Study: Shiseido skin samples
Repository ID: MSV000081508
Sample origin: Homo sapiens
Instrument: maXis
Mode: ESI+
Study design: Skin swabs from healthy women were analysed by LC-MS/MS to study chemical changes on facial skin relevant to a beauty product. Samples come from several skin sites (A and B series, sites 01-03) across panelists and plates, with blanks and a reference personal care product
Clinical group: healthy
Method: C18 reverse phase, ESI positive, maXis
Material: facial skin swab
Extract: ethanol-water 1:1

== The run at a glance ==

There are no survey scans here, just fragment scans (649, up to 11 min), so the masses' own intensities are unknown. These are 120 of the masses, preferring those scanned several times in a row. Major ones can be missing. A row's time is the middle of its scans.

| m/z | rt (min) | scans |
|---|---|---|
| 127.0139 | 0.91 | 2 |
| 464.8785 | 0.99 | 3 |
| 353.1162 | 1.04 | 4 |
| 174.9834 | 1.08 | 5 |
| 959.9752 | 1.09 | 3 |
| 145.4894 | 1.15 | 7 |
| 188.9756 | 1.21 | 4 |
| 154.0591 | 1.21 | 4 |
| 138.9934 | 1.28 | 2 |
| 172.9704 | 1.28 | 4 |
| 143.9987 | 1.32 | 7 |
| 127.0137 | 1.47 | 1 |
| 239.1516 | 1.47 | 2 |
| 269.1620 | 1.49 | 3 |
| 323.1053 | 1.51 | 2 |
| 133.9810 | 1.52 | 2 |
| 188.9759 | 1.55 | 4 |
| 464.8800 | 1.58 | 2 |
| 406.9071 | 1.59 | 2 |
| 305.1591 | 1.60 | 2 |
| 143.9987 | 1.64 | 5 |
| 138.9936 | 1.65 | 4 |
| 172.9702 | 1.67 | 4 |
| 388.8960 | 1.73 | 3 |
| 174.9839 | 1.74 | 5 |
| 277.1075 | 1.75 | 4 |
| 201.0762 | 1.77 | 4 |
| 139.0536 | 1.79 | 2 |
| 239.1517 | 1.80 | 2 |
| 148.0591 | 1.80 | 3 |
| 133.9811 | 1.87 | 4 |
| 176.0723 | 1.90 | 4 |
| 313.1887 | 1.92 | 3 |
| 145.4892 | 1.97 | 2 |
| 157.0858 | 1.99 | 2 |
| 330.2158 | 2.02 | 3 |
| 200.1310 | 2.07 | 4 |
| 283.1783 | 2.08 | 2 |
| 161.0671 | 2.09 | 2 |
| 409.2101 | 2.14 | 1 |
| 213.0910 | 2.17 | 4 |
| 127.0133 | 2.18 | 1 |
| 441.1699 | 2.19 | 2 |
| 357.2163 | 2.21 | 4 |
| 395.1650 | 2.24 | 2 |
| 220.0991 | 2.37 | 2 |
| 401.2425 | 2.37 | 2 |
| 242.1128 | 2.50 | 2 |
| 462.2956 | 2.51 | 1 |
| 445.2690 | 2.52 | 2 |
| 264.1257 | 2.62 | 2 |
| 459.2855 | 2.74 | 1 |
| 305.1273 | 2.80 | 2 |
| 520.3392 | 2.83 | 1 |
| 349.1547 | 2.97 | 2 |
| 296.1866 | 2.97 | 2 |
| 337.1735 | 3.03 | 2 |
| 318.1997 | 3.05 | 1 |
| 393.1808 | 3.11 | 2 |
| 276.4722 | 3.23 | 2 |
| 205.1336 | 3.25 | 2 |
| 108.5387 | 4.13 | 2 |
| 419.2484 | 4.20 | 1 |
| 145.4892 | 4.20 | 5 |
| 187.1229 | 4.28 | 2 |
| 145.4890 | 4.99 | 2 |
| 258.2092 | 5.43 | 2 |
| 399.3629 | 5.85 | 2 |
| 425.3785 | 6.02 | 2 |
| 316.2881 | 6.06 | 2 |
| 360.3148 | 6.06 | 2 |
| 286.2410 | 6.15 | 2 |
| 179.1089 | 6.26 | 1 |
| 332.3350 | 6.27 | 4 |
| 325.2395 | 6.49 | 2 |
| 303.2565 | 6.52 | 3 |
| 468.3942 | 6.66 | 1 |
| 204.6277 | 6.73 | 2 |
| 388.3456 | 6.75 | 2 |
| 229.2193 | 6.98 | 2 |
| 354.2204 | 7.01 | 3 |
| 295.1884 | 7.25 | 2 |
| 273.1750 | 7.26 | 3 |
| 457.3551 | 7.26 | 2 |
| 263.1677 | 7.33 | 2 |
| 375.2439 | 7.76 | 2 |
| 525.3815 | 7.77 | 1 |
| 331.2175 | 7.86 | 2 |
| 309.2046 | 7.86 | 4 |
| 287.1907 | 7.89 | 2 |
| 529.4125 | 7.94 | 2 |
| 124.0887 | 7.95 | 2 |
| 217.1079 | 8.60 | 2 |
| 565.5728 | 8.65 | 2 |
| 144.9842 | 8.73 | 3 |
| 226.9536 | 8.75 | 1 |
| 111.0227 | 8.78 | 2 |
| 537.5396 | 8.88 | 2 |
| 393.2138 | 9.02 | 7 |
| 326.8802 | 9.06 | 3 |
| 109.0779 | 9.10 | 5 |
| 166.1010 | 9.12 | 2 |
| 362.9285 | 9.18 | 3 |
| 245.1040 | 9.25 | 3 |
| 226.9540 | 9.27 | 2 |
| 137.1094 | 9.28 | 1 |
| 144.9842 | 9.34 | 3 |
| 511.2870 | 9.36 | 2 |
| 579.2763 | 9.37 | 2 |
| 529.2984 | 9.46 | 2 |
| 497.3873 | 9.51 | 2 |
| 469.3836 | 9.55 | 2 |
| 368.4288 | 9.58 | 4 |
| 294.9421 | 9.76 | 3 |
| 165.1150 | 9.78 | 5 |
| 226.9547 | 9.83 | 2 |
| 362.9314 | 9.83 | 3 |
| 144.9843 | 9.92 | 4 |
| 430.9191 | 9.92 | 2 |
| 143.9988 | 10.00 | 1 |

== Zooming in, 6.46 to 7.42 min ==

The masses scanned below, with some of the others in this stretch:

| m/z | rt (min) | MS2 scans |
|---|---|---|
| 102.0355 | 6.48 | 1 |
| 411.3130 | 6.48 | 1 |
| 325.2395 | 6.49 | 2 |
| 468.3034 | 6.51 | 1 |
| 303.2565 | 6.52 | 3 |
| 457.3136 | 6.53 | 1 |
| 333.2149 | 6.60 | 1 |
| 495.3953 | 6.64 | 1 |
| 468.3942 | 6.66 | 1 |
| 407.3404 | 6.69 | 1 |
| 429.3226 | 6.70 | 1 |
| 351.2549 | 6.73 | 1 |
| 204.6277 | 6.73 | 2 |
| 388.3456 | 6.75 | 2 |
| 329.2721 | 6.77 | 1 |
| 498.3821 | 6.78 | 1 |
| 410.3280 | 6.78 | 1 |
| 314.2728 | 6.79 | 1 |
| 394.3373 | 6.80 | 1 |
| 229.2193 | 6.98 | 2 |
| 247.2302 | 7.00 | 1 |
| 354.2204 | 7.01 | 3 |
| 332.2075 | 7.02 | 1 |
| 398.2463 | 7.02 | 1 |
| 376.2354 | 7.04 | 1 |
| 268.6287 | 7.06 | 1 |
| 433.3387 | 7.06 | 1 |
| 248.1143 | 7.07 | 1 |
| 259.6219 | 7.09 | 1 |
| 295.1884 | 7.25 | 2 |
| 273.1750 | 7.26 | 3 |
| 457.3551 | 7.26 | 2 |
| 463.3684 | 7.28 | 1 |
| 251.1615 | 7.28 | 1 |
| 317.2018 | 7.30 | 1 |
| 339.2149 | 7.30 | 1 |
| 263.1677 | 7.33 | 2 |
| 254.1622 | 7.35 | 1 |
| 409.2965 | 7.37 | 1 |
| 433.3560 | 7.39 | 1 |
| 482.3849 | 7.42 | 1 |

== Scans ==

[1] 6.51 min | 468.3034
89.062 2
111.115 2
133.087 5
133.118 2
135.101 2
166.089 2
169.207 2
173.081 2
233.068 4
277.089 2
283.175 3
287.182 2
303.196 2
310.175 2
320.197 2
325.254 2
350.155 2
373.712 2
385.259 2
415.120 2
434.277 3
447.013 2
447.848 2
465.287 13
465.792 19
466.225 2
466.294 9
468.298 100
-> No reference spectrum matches. Formula: undetermined.

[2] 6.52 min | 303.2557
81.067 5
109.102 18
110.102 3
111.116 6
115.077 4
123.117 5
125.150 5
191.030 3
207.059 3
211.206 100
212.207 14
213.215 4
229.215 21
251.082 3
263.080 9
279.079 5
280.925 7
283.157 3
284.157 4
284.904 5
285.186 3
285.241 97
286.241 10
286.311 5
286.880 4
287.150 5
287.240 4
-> Probably MG 14:0, C17H34O4, as [M+H]+. This scan alone may not settle the call.
Annotated peaks:
  285.241 C17H33O3+ (loss of H2O)
  229.215 C14H29O2+ (loss of C3H6O2)
  211.206 C14H27O+ (loss of C3H8O3)
  123.117 C9H15+
  111.116 C8H15+
  109.102 C8H13+

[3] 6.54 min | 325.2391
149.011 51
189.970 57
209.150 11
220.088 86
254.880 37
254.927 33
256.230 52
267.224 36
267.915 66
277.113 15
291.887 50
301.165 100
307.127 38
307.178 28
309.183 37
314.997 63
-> Elutes with scan 2, and together they fit one molecule, C17H34O4, as [M+H]+ there and [M+Na]+ here. So this ion is probably C17H34NaO4+.

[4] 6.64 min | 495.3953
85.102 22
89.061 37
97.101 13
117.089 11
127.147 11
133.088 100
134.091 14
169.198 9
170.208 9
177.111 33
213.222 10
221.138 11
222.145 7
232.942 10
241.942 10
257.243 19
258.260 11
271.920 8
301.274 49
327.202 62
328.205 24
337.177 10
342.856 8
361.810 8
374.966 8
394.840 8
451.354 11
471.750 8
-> Ion formula probably C26H55O8+. This scan alone may not settle the call.
Annotated peaks:
  327.202 C14H31O8+
  301.274 C18H37O3+
  221.138 C10H21O5+
  213.222 C14H29O+
  177.111 C8H17O4+
  133.088 C6H13O3+
  127.147 C9H19+
  117.089 C6H13O2+
  97.101 C7H13+
  89.061 C4H9O2+
  85.102 C6H13+
Candidates for C26H54O8 [M+H]+, with the chance of each:
  0.24 Dodecylheptaglycol, CCCCCCCCCCCCOCCOCCOCCOCCOCCOCCOCCO
  0.03 CCCCCCCCCCCCC(O)COCCOCCOCCOCCOCCOCCO
  0.73 none of these

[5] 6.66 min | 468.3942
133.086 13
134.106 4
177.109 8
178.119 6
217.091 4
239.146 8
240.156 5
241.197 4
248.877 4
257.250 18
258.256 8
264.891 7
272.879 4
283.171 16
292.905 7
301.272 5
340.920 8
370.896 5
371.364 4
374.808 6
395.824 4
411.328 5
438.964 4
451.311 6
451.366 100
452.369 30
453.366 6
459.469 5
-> Ion C24H54NO7+, likely [M+NH4]+ of C24H50O7; structure open. This scan alone may not settle the call.
Annotated peaks:
  451.366 C24H51O7+ (loss of NH3)
  257.250 C16H33O2+
  241.197 C18H25+
Candidates for C24H50O7 [M+NH4]+, with the chance of each:
  0.36 Hexaethylene glycol monododecyl ether, CCCCCCCCCCCCOCCOCCOCCOCCOCCOCCO
  0.03 CCCCCCCCCCC(C)OCCOCCOCCOCCOCCOCCO (in silico)
  0.03 CCCCCCCC(CCCC)OCCOCCOCCOCCOCCOCCO
  0.58 none of these

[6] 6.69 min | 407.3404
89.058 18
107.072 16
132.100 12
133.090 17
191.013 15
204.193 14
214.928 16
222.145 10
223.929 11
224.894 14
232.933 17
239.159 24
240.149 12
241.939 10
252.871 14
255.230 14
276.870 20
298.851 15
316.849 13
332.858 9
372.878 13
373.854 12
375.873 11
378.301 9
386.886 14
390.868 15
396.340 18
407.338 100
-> Ion formula probably C22H47O6+. This scan alone may not settle the call. Much of the strong signal is not assigned to this ion.

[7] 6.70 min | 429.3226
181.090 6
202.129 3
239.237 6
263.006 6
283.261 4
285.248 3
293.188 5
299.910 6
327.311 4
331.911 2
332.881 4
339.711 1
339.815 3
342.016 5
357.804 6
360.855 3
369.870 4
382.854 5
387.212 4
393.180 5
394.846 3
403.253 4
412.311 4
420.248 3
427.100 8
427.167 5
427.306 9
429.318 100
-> Ion formula probably C22H46NaO6+. This ion alone may not settle the call.

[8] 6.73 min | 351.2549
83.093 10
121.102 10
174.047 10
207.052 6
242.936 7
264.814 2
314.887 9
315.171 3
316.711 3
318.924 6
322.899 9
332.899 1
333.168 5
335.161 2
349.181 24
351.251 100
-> Ion formula probably C19H36NaO4+. This ion alone may not settle the call.

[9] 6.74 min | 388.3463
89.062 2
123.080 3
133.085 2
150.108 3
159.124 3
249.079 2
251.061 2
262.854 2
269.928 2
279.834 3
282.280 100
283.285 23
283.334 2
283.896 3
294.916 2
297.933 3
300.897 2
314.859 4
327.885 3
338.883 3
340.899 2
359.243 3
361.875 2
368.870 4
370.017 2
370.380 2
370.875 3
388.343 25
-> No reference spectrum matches. Ranked ion formulas (unconfirmed): C22H46NO4+ 0.21.

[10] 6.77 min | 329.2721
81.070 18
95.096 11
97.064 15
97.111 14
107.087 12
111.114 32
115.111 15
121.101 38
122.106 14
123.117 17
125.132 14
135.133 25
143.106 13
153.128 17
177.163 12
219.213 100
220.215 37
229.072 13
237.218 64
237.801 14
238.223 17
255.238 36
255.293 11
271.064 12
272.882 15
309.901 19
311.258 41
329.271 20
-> Ion formula C19H37O4+; adduct and structure open. This scan alone may not settle the call.

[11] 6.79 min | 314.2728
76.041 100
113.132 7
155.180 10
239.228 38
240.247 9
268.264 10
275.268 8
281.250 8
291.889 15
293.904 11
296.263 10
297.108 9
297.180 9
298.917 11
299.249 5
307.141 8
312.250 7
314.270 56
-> Tentatively N-palmitoylglycine, CCCCCCCCCCCCCCCC(=O)NCC(=O)O or a related isomer (C18H35NO3, [M+H]+). This scan alone may not settle the call.
Annotated peaks:
  314.270 precursor
  268.264 C17H34NO+ (loss of CH2O2)
  155.180 C11H23+
  113.132 C8H17+
  76.041 C2H6NO2+
Candidates for C18H35NO3 [M+H]+, with the chance of each:
  0.38 N-palmitoylglycine, CCCCCCCCCCCCCCCC(=O)NCC(=O)O
  0.62 none of these

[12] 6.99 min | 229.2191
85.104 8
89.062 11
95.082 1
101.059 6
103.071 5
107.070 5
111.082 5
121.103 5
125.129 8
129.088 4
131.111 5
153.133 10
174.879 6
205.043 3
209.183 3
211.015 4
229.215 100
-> Ion formula C14H29O2+; adduct and structure open. This scan alone may not settle the call.

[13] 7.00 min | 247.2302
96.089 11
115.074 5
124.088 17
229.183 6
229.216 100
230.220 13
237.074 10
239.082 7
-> Ion formula probably C14H31O3+.
Annotated peaks:
  229.216 C14H29O2+ (loss of H2O)
  115.074 C6H11O2+

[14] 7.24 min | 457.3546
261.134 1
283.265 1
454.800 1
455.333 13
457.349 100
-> Ion formula probably C24H50NaO6+. This ion alone may not settle the call.

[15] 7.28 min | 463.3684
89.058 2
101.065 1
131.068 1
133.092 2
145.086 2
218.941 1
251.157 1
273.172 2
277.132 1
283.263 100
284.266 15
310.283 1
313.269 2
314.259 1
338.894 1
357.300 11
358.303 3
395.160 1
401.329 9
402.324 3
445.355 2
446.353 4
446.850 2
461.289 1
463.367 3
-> Ion C25H51O7+, likely [M+H]+ of C25H50O7; structure open. Class: Glycerolipids. This scan alone may not settle the call.
Annotated peaks:
  463.367 precursor
  401.329 C23H45O5+ (loss of C2H6O2)
  357.300 C21H41O4+
  283.263 C18H35O2+
Candidates for C25H50O7 [M+H]+, with the chance of each:
  0.12 CCCCCCCCCCCCCCCC(=O)OCCOCC(O)COCCOCCO (in silico)
  0.05 CCCCCCCCCCCCCCCC(=O)OCCOCC(COCCO)OCCO (in silico)
  0.83 none of these

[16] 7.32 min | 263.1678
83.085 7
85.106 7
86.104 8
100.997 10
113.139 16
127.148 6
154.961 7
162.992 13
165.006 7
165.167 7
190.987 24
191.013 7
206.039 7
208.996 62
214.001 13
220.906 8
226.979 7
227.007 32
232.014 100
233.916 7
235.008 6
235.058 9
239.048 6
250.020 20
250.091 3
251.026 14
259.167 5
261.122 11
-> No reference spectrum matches. Formula: undetermined.

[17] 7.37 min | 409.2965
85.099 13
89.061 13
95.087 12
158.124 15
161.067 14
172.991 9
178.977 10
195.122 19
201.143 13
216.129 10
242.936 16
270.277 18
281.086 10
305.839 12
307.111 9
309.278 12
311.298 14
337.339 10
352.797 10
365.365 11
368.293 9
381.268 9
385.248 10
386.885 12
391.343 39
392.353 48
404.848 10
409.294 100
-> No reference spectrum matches. Formula: undetermined. Precursor loses C2H4 to 381.268.

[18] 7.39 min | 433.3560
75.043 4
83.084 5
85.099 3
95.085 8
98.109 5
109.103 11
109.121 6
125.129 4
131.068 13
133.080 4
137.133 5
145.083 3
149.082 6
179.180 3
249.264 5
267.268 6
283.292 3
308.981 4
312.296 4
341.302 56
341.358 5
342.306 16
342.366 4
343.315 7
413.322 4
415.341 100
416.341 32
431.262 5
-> Tentatively 3-(2,3-Dihydroxypropoxy)-2-hydroxypropyl stearate, CCCCCCCCCCCCCCCCCC(=O)OCC(O)COCC(O)CO or a related isomer (C24H48O6, [M+H]+).
Annotated peaks:
  415.341 C24H47O5+ (loss of H2O)
  341.302 C21H41O3+ (loss of C3H8O3)
  267.268 C18H35O+
  149.082 C6H13O4+
  137.133 C10H17+
  109.103 C8H13+
  95.085 C7H11+
  83.084 C6H11+
Candidates for C24H48O6 [M+H]+, with the chance of each:
  0.34 3-(2,3-Dihydroxypropoxy)-2-hydroxypropyl stearate, CCCCCCCCCCCCCCCCCC(=O)OCC(O)COCC(O)CO
  0.11 CC(C)CCCCCCCCCCCCCCC(=O)OCC(O)COCC(O)CO
  0.03 [2-(2,3-dihydroxypropoxy)-3-hydroxypropyl] octadecanoate, CCCCCCCCCCCCCCCCCC(=O)OCC(CO)OCC(O)CO
  0.52 none of these

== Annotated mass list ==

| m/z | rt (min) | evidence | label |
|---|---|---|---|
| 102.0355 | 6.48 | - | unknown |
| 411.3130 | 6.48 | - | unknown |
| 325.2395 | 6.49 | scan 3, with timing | probably [M+Na]+ of the molecule that gives 303.2565 (likely MG 14:0) |
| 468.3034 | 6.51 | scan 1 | unknown |
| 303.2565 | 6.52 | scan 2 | likely MG 14:0, C17H34O4 [M+H]+ |
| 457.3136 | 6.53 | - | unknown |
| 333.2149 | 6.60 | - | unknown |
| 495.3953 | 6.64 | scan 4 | tentatively C26H55O8+ |
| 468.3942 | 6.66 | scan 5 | probably C24H50O7 [M+NH4]+ |
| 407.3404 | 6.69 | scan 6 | tentatively C22H47O6+ (the spectrum may be mixed) |
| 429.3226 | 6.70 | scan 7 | tentatively C22H46NaO6+ |
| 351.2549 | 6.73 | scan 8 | tentatively C19H36NaO4+ |
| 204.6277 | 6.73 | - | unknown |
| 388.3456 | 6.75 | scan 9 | unknown |
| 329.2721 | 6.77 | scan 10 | probably C19H37O4+ |
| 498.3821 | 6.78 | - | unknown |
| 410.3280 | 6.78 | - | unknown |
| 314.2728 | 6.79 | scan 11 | tentatively N-palmitoylglycine or an isomer, C18H35NO3 [M+H]+ |
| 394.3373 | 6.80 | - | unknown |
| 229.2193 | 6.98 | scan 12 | probably C14H29O2+ |
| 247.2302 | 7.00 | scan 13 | tentatively C14H31O3+ |
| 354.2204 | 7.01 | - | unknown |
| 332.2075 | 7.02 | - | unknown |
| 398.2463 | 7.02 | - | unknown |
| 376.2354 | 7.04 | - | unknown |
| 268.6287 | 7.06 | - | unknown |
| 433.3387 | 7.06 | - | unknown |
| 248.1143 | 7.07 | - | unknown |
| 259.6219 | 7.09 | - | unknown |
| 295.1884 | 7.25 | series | probably a PEG-type polymer or detergent, one of a series 44.026 Da apart in neutral mass |
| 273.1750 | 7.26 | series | probably a PEG-type polymer or detergent, one of a series 44.026 Da apart in neutral mass |
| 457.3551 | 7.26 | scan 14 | tentatively C24H50NaO6+ |
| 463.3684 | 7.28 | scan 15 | probably C25H50O7 [M+H]+ |
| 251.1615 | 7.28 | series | probably a PEG-type polymer or detergent, one of a series 44.026 Da apart in neutral mass |
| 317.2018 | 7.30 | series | probably a PEG-type polymer or detergent, one of a series 44.026 Da apart in neutral mass |
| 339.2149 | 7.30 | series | probably a PEG-type polymer or detergent, one of a series 44.026 Da apart in neutral mass |
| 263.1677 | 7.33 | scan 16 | unknown |
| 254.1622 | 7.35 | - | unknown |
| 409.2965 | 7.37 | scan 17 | unknown |
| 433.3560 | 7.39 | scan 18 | tentatively 3-(2,3-Dihydroxypropoxy)-2-hydroxypropyl stearate or an isomer, C24H48O6 [M+H]+, usually a lab contaminant |
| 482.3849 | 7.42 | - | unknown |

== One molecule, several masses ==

- At 6.52 min, 2 masses probably come from one molecule, likely MG 14:0 (C17H34O4): 303.2565 [M+H]+ and 325.2395 [M+Na]+.